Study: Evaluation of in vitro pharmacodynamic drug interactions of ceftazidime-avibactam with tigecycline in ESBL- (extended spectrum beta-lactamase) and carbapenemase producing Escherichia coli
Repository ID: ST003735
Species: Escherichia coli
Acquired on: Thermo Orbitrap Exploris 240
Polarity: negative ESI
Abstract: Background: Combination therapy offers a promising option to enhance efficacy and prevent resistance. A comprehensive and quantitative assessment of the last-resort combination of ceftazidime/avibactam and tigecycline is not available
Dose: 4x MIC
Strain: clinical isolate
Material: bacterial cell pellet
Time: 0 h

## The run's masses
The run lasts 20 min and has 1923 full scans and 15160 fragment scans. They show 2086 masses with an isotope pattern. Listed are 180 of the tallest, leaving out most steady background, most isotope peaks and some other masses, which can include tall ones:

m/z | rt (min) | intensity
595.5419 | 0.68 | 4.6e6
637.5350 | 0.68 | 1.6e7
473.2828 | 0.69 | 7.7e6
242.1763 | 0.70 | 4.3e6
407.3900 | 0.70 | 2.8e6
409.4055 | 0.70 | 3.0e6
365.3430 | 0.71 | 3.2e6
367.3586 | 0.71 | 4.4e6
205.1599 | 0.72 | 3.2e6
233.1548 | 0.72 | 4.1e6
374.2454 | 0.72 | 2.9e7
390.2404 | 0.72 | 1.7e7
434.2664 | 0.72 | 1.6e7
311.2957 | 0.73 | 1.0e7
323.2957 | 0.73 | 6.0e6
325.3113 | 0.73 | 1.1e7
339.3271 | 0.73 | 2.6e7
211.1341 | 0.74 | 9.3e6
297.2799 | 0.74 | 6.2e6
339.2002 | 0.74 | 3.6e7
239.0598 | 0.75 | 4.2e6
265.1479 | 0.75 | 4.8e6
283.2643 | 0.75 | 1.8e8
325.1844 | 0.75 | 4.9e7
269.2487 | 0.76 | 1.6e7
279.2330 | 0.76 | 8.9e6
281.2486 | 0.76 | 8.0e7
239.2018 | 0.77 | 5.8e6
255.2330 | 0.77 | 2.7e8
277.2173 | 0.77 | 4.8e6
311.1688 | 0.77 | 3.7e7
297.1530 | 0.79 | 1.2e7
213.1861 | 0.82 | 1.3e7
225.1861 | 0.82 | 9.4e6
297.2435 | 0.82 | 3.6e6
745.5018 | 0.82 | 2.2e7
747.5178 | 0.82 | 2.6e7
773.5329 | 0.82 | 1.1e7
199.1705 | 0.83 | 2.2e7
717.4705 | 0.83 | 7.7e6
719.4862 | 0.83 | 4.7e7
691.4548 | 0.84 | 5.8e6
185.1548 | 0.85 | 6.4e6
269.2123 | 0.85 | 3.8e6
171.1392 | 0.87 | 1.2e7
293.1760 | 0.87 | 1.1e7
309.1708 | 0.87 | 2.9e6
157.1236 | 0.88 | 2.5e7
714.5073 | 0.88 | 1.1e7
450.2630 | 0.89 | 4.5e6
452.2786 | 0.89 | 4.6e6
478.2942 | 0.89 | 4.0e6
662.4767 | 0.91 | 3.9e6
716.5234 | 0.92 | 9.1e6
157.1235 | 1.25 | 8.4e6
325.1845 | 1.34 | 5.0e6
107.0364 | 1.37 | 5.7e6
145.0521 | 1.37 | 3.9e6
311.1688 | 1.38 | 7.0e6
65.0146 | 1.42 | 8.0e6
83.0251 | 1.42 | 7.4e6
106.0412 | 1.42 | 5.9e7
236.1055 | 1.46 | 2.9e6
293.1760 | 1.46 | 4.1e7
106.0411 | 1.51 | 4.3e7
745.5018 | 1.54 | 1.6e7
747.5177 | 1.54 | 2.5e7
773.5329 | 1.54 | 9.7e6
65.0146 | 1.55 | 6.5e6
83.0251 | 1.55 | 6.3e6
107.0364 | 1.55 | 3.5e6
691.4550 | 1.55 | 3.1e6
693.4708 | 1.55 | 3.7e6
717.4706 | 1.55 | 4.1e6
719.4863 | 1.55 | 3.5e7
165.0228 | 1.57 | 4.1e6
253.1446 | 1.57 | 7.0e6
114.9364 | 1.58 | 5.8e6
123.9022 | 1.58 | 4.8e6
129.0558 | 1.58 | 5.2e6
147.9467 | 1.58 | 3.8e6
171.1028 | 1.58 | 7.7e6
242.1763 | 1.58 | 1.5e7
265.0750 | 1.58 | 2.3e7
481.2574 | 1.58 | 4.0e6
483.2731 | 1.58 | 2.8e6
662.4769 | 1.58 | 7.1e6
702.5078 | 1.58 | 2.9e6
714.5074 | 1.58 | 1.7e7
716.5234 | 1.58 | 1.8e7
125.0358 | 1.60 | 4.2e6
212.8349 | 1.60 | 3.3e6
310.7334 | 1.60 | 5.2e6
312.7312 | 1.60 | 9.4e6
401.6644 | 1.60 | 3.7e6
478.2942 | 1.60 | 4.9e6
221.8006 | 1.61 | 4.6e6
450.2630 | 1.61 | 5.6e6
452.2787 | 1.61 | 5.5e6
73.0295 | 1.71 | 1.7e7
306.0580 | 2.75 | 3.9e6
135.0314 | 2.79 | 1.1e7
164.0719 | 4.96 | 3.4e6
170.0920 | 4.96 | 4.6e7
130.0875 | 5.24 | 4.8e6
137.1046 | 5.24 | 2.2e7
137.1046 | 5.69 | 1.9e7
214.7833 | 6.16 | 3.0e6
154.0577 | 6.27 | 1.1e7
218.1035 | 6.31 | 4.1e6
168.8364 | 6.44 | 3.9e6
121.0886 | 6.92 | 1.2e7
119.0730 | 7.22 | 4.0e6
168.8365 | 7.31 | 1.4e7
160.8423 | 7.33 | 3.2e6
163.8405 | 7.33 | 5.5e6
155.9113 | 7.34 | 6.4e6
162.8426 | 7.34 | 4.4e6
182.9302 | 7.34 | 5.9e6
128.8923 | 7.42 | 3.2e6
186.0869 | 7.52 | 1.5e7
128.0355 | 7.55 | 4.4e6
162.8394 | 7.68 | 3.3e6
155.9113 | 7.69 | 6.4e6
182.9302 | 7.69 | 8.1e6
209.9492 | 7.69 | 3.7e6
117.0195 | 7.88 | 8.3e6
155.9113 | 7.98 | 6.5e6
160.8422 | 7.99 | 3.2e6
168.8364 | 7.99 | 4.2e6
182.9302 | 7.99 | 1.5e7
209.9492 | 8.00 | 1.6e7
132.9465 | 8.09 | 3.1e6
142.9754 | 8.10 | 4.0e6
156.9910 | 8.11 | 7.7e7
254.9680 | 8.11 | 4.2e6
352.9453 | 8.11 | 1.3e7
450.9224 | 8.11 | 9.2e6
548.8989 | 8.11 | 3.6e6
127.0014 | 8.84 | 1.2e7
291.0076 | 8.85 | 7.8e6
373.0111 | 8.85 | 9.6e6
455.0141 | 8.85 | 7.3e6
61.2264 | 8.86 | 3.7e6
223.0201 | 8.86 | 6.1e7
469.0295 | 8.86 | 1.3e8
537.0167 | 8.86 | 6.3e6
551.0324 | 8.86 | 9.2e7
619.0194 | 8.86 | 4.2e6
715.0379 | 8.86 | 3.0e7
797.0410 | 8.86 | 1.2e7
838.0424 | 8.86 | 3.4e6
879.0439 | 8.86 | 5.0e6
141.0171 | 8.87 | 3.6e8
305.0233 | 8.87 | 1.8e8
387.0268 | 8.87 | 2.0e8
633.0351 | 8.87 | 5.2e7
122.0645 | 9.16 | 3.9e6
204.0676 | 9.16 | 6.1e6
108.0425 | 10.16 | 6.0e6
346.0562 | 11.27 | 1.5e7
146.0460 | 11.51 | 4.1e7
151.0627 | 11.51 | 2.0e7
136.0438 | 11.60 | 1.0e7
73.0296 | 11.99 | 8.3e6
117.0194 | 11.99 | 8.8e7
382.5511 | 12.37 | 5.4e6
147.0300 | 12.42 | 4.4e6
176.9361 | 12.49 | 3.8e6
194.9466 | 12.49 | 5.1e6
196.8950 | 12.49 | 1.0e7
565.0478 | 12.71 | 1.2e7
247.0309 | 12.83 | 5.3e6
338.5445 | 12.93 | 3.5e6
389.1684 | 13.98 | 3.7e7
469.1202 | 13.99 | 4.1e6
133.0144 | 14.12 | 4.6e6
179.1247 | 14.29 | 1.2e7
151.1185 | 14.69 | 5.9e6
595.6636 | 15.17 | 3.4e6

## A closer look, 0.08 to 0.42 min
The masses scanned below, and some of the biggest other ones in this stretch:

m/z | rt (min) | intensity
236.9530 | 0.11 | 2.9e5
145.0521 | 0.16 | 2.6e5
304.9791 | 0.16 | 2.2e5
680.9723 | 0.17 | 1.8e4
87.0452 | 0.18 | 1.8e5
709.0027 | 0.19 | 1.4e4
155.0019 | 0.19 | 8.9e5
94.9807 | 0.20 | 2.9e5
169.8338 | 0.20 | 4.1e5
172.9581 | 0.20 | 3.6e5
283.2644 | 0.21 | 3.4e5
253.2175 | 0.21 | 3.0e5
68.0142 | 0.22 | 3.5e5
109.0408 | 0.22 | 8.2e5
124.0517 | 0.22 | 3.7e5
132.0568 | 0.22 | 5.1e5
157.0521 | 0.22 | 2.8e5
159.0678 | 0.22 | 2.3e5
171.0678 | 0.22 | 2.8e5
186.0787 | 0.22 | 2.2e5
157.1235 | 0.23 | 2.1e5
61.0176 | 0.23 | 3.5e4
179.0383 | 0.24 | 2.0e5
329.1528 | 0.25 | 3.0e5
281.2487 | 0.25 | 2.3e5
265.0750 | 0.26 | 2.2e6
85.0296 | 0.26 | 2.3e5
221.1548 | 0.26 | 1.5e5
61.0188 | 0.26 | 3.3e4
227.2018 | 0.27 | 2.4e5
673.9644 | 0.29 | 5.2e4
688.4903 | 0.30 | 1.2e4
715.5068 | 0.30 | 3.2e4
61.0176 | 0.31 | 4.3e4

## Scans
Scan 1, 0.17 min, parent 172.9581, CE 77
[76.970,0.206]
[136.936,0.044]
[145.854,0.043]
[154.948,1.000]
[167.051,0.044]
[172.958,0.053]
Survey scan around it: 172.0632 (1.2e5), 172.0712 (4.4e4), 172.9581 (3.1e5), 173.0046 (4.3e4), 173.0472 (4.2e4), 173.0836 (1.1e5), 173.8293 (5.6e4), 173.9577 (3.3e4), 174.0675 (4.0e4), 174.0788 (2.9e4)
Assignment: Neutral losses: H2O to 154.948. The ion is C2H5O5S2-. This scan alone may not settle the call.

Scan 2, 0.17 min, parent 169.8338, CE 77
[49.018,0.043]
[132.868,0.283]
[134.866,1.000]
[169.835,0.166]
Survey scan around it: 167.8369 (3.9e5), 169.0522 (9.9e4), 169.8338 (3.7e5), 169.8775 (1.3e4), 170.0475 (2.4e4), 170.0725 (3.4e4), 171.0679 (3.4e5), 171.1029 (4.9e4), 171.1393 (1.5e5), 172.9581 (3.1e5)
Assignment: Likely inorganic or metal-containing ion. This scan alone may not settle the call.

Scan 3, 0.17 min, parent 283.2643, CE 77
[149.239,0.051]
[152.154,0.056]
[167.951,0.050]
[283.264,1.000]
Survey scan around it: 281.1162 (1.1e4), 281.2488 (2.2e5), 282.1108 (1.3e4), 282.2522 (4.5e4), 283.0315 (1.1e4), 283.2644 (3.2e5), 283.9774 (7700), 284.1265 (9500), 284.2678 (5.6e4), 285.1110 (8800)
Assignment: The ion is C18H35O2-. This scan alone may not settle the call.

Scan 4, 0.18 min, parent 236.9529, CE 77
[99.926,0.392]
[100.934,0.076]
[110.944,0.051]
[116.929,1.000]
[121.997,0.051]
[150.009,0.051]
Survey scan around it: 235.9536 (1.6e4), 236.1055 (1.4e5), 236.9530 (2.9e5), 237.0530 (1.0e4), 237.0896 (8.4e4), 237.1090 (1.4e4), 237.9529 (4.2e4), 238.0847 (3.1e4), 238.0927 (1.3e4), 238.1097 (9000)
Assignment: Likely inorganic or metal-containing ion. This scan alone may not settle the call.

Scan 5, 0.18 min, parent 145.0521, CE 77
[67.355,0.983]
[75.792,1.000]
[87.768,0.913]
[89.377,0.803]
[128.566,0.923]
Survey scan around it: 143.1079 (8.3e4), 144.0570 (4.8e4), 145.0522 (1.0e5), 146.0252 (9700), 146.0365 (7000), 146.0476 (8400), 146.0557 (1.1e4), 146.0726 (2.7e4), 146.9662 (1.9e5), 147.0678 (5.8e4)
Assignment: The ion is C7H5N4-. This scan alone may not settle the call. Much of the strong signal is not assigned to this ion.

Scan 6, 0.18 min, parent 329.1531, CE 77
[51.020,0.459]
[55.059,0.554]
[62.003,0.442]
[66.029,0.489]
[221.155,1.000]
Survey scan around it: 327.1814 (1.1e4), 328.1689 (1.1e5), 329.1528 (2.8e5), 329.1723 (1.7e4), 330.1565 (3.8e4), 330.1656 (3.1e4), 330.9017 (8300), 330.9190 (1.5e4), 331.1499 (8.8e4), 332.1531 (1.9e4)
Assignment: Ion formula probably C17H26ClO4-. Much of the strong signal is not assigned to this ion.

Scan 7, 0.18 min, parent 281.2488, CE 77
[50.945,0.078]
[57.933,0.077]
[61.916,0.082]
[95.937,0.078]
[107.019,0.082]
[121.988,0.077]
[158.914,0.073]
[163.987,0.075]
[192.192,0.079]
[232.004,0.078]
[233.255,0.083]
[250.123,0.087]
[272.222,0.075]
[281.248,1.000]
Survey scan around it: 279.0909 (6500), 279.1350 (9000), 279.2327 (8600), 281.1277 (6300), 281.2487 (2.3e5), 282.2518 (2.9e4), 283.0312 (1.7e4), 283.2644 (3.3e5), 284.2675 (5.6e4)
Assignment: Ion formula probably C18H33O2-.

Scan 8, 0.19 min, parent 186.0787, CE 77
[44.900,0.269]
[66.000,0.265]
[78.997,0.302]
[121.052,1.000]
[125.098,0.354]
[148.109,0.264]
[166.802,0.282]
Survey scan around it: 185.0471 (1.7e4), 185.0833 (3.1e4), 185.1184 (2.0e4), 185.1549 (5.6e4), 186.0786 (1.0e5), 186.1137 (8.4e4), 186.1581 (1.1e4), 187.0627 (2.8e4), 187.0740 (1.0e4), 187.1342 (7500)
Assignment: The ion is C9H8N5-. This scan alone may not settle the call. Much of the strong signal is not assigned to this ion. The spectrum may be mixed.

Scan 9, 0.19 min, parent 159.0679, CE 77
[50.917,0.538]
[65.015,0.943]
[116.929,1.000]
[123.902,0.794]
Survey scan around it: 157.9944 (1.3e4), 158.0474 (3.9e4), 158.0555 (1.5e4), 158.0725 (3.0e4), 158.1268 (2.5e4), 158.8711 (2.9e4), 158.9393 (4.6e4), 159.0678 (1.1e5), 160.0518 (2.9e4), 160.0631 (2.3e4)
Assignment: The ion is C8H7N4-. This scan alone may not settle the call. Much of the strong signal is not assigned to this ion. The spectrum may be mixed.

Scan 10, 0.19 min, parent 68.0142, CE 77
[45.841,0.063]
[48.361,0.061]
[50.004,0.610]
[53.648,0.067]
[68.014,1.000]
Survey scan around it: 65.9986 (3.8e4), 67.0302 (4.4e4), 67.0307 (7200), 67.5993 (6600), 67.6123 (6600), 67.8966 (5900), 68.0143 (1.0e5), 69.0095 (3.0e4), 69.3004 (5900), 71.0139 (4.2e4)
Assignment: Neutral losses: H2O to 50.004. C3H2NO-; most likely C3H3NO as [M-H]-. No structure assigned. This scan alone may not settle the call.

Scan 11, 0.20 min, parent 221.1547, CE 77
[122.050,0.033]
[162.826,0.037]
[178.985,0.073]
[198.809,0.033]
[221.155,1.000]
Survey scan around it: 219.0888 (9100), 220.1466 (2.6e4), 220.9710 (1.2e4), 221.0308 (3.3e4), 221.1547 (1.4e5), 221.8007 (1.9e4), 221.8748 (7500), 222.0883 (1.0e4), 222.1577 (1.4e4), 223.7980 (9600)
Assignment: Ion formula probably C14H21O2-. Possibly formed in the source.

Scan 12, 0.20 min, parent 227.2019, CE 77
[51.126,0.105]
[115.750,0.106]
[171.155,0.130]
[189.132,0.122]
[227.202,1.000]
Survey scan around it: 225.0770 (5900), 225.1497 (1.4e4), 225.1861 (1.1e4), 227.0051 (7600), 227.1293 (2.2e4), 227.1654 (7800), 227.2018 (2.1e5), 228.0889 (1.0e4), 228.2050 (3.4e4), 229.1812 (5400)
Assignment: The ion is C14H27O2-. This scan alone may not settle the call.

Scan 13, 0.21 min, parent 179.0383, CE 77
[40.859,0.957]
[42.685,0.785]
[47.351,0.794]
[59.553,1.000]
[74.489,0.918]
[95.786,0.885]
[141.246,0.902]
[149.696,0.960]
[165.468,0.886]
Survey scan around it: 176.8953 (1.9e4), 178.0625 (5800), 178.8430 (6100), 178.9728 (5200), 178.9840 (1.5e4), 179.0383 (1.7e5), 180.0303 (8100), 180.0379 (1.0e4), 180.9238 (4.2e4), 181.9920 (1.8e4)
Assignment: Ion formula probably C6H11O4S-. This scan alone may not settle the call. Much of the strong signal is not assigned to this ion.

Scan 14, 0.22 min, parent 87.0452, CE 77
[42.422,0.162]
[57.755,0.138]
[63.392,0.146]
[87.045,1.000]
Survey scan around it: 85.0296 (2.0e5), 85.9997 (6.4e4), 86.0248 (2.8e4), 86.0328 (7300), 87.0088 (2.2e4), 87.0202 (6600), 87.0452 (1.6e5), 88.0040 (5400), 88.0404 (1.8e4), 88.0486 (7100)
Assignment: Ion formula probably C4H7O2-. This scan alone may not settle the call.

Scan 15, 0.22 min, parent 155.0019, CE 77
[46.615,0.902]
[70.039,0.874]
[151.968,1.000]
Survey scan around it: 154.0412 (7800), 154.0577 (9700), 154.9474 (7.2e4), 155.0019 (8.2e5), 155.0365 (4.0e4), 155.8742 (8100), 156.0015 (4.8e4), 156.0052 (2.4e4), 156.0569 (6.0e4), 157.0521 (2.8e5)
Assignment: Ion formula probably C3H7O5S-. This scan alone may not settle the call.

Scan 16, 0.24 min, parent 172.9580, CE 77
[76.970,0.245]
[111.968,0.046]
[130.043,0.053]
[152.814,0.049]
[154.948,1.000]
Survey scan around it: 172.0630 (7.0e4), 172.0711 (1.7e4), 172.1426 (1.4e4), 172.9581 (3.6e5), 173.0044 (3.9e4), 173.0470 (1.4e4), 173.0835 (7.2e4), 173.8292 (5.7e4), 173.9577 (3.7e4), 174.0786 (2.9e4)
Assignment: Likely inorganic or metal-containing ion.

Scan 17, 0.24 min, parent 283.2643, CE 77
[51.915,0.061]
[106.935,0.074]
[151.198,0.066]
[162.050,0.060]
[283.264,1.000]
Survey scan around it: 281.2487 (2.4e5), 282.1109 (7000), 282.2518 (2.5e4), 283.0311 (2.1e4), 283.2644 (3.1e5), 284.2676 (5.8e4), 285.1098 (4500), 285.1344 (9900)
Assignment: The ion is C18H35O2-.

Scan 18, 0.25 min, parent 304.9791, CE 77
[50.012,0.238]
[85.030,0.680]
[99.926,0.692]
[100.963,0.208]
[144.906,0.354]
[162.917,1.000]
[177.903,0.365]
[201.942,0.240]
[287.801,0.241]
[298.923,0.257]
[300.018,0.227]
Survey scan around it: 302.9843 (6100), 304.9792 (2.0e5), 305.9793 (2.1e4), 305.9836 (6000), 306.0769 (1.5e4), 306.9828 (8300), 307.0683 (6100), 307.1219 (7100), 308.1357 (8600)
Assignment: Likely inorganic or metal-containing ion.

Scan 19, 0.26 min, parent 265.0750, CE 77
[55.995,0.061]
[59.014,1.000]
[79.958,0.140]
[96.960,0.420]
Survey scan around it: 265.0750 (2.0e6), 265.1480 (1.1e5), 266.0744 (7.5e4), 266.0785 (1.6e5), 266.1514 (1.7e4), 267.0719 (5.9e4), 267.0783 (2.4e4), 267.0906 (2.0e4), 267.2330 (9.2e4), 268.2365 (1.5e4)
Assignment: The ion is C10H17O6S-. This scan alone may not settle the call.

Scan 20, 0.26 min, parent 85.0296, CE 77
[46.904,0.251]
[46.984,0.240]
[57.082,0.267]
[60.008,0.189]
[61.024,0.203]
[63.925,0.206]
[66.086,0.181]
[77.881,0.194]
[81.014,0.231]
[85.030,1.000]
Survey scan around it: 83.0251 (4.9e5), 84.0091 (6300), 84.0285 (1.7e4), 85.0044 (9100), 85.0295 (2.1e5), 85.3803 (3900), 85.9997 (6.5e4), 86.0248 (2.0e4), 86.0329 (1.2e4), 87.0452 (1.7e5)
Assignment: Ion formula probably C4H5O2-. Much of the strong signal is not assigned to this ion.

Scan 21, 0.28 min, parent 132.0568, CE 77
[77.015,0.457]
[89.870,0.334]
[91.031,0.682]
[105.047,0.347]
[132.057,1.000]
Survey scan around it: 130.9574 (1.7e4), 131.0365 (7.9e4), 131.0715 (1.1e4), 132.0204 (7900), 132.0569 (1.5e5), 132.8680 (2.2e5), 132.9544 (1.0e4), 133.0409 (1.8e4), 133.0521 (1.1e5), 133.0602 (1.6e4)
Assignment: Neutral losses: HCN to 105.047. C7H6N3-; most likely C7H7N3 as [M-H]-. No structure assigned.
Structure candidates for C7H7N3 [M-H]-, most likely first:
butane-1,1,2-tricarbonitrile, CCC(C#N)C(C#N)C#N 0.22
other 0.78

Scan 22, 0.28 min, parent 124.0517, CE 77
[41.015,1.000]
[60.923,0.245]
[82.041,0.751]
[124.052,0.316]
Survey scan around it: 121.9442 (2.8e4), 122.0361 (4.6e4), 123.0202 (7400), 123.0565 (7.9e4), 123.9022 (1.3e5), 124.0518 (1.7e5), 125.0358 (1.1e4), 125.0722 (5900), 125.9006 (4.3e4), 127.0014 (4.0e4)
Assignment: Neutral losses: C2H2O to 82.041. C5H6N3O-; most likely C5H7N3O as [M-H]-. No structure assigned.

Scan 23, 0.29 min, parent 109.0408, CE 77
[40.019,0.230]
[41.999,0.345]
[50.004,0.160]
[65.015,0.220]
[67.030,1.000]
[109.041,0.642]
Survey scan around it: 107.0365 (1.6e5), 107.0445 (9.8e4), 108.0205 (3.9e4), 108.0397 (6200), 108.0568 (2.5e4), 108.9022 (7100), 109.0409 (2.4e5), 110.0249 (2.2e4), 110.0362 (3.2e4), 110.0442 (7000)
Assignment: Neutral losses: C2H2O to 67.030. C5H5N2O-; most likely C5H6N2O as [M-H]-. No structure assigned. This scan alone may not settle the call.
Structure candidates for C5H6N2O [M-H]-, most likely first:
N-[(Z)-2-cyanoethenyl]acetamide, CC(=O)NC=CC#N 0.43
N-(1-cyanoethenyl)acetamide, C=C(C#N)NC(C)=O 0.07
other 0.50

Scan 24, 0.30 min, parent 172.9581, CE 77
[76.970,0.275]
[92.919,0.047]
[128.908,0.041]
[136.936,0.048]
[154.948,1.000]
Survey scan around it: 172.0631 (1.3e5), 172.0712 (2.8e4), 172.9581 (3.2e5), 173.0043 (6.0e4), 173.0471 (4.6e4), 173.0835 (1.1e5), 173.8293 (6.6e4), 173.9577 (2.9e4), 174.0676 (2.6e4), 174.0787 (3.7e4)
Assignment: Neutral losses: H2O to 154.948. The ion is C2H5O5S2-. This scan alone may not settle the call.

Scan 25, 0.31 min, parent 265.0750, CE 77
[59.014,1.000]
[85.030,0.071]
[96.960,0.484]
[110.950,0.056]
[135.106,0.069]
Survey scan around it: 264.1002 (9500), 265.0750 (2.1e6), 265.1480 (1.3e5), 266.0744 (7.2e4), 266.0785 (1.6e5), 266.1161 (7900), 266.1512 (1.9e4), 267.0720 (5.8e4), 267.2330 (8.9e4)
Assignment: C10H17O6S-; most likely C10H18O6S as [M-H]-. No structure assigned. This scan alone may not settle the call.

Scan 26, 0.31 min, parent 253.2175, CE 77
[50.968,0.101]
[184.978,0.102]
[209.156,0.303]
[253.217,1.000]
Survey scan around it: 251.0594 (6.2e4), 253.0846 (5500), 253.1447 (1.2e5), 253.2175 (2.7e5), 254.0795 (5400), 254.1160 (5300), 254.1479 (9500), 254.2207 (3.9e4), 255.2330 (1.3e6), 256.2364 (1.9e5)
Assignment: C16H29O2-; most likely C16H30O2 as [M-H]-. No structure assigned.

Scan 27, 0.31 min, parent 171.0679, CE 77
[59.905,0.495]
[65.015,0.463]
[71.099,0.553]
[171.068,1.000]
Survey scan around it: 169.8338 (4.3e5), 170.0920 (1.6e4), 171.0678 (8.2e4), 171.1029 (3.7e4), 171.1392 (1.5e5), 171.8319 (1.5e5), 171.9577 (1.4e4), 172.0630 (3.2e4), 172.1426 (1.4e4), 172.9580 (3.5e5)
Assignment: The ion is C9H7N4-. This scan alone may not settle the call. The spectrum may be mixed.

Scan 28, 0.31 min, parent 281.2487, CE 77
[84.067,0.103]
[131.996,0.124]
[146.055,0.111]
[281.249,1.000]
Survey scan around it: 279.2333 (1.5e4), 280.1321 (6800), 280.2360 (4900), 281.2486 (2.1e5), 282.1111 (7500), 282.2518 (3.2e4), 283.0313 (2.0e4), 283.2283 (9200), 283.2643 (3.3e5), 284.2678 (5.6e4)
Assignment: The ion is C18H33O2-.

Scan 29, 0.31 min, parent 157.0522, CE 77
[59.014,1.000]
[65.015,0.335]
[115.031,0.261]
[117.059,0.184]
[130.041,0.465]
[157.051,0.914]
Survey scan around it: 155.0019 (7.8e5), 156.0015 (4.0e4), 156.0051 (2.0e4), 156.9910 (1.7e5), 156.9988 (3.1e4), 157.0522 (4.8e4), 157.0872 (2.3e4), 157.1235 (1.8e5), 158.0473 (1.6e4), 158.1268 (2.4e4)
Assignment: Neutral losses: HCN to 130.041. C8H5N4-; most likely C8H6N4 as [M-H]-. No structure assigned. The spectrum may be mixed.

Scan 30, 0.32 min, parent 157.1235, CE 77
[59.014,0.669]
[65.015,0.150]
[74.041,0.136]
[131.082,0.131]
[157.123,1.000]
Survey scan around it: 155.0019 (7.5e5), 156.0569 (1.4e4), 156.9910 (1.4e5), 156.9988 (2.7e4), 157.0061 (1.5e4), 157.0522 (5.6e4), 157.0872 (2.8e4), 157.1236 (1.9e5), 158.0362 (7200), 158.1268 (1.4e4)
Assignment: C9H17O2-; most likely C9H18O2 as [M-H]-. No structure assigned. The spectrum may be mixed.
Structure candidates for C9H18O2 [M-H]-, most likely first:
Heptyl acetate, CCCCCCCOC(C)=O 0.28
other 0.72

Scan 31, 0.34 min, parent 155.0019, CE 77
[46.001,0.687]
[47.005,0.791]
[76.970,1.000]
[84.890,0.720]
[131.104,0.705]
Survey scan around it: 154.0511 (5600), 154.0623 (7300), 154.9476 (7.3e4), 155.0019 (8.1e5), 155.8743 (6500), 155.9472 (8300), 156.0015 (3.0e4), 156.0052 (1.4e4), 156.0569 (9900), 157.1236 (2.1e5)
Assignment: Ion formula probably C3H7O5S-. This scan alone may not settle the call.

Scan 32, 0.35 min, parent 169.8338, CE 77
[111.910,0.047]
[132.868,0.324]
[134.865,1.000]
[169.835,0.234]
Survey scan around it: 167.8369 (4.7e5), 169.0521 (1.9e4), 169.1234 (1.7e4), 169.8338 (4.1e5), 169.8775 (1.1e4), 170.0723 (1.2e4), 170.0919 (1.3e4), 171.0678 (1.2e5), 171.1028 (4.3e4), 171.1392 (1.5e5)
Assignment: Likely inorganic or metal-containing ion. This scan alone may not settle the call.

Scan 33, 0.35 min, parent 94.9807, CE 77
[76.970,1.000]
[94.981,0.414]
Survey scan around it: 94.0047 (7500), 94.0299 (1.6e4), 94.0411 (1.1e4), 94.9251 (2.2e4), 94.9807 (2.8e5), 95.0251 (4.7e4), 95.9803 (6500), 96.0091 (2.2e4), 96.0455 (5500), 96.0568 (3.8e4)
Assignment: Neutral losses: H2O to 76.970. CH3O3S-; most likely CH4O3S as [M-H]-. No structure assigned. This scan alone may not settle the call.
Structure candidates for CH4O3S [M-H]-, most likely first:
Methanesulfonic acid, CS(=O)(=O)O 0.29
C=S(=O)(O)O 0.05
hydroxymethanesulfinic acid, O=S(O)CO 0.03
other 0.63

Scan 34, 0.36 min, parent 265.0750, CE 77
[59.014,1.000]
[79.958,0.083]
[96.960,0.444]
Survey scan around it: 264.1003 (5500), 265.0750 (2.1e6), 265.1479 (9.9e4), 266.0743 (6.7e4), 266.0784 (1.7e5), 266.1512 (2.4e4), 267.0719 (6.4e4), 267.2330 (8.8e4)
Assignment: C10H17O6S-; most likely C10H18O6S as [M-H]-. No structure assigned. This scan alone may not settle the call.

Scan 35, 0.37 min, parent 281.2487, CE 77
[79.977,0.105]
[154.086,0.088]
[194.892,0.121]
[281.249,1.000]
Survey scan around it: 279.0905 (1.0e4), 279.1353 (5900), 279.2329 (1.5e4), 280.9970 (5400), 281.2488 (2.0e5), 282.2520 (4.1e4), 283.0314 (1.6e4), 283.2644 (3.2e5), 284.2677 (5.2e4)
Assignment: The ion is C18H33O2-.

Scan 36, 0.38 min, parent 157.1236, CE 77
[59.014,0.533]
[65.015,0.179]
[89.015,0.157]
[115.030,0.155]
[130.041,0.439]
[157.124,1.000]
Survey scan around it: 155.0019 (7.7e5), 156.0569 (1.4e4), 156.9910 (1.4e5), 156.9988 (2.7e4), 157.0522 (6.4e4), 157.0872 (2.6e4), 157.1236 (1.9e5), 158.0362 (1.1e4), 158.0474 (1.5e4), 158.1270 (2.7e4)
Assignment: C9H17O2-; most likely C9H18O2 as [M-H]-. No structure assigned. The spectrum may be mixed.

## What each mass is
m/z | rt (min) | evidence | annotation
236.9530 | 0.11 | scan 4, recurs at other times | probably an inorganic or metal-containing ion (perhaps background, or a peak's tail)
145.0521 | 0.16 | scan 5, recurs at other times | probably C7H5N4- (the spectrum may be mixed) (perhaps background, or a peak's tail)
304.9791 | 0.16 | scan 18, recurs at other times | probably an inorganic or metal-containing ion (perhaps background, or a peak's tail)
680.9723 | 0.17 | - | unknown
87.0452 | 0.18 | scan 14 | tentatively C4H7O2-
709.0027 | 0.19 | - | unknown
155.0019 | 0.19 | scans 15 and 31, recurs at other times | tentatively C3H7O5S- (perhaps background, or a peak's tail)
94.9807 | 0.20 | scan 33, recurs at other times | probably CH4O3S [M-H]- (perhaps background, or a peak's tail)
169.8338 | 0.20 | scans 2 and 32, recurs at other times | probably an inorganic or metal-containing ion (perhaps background, or a peak's tail)
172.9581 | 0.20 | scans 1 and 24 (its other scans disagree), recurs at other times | probably C2H5O5S2- (perhaps background, or a peak's tail)
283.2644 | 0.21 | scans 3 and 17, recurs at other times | probably C18H35O2- (perhaps background, or a peak's tail)
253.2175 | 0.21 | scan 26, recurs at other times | probably C16H30O2 [M-H]- (perhaps background, or a peak's tail)
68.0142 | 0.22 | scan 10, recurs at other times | probably C3H3NO [M-H]- (perhaps background, or a peak's tail)
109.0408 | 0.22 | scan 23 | probably C5H6N2O [M-H]-
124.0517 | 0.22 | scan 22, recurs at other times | probably C5H7N3O [M-H]- (perhaps background, or a peak's tail)
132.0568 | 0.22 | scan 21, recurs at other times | probably C7H7N3 [M-H]- (perhaps background, or a peak's tail)
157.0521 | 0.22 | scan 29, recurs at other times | probably C8H6N4 [M-H]- (the spectrum may be mixed) (perhaps background, or a peak's tail)
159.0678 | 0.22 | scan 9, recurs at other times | probably C8H7N4- (the spectrum may be mixed) (perhaps background, or a peak's tail)
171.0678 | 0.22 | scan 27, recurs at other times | probably C9H7N4- (the spectrum may be mixed) (perhaps background, or a peak's tail)
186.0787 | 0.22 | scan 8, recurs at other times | probably C9H8N5- (the spectrum may be mixed) (perhaps background, or a peak's tail)
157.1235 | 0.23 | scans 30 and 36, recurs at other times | probably C9H18O2 [M-H]- (the spectrum may be mixed) (perhaps background, or a peak's tail)
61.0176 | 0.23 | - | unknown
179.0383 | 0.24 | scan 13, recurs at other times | tentatively C6H11O4S- (the spectrum may be mixed) (perhaps background, or a peak's tail)
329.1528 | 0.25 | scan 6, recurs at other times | tentatively C17H26ClO4- (the spectrum may be mixed) (perhaps background, or a peak's tail)
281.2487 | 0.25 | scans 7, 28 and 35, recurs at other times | tentatively C18H33O2- (perhaps background, or a peak's tail)
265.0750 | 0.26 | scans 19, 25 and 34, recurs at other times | probably C10H18O6S [M-H]- (perhaps background, or a peak's tail)
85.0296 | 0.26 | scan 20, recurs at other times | tentatively C4H5O2- (the spectrum may be mixed) (perhaps background, or a peak's tail)
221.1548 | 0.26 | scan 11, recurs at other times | tentatively C14H21O2- (perhaps background, or a peak's tail)
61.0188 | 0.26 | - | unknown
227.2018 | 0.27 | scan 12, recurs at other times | probably C14H27O2- (perhaps background, or a peak's tail)
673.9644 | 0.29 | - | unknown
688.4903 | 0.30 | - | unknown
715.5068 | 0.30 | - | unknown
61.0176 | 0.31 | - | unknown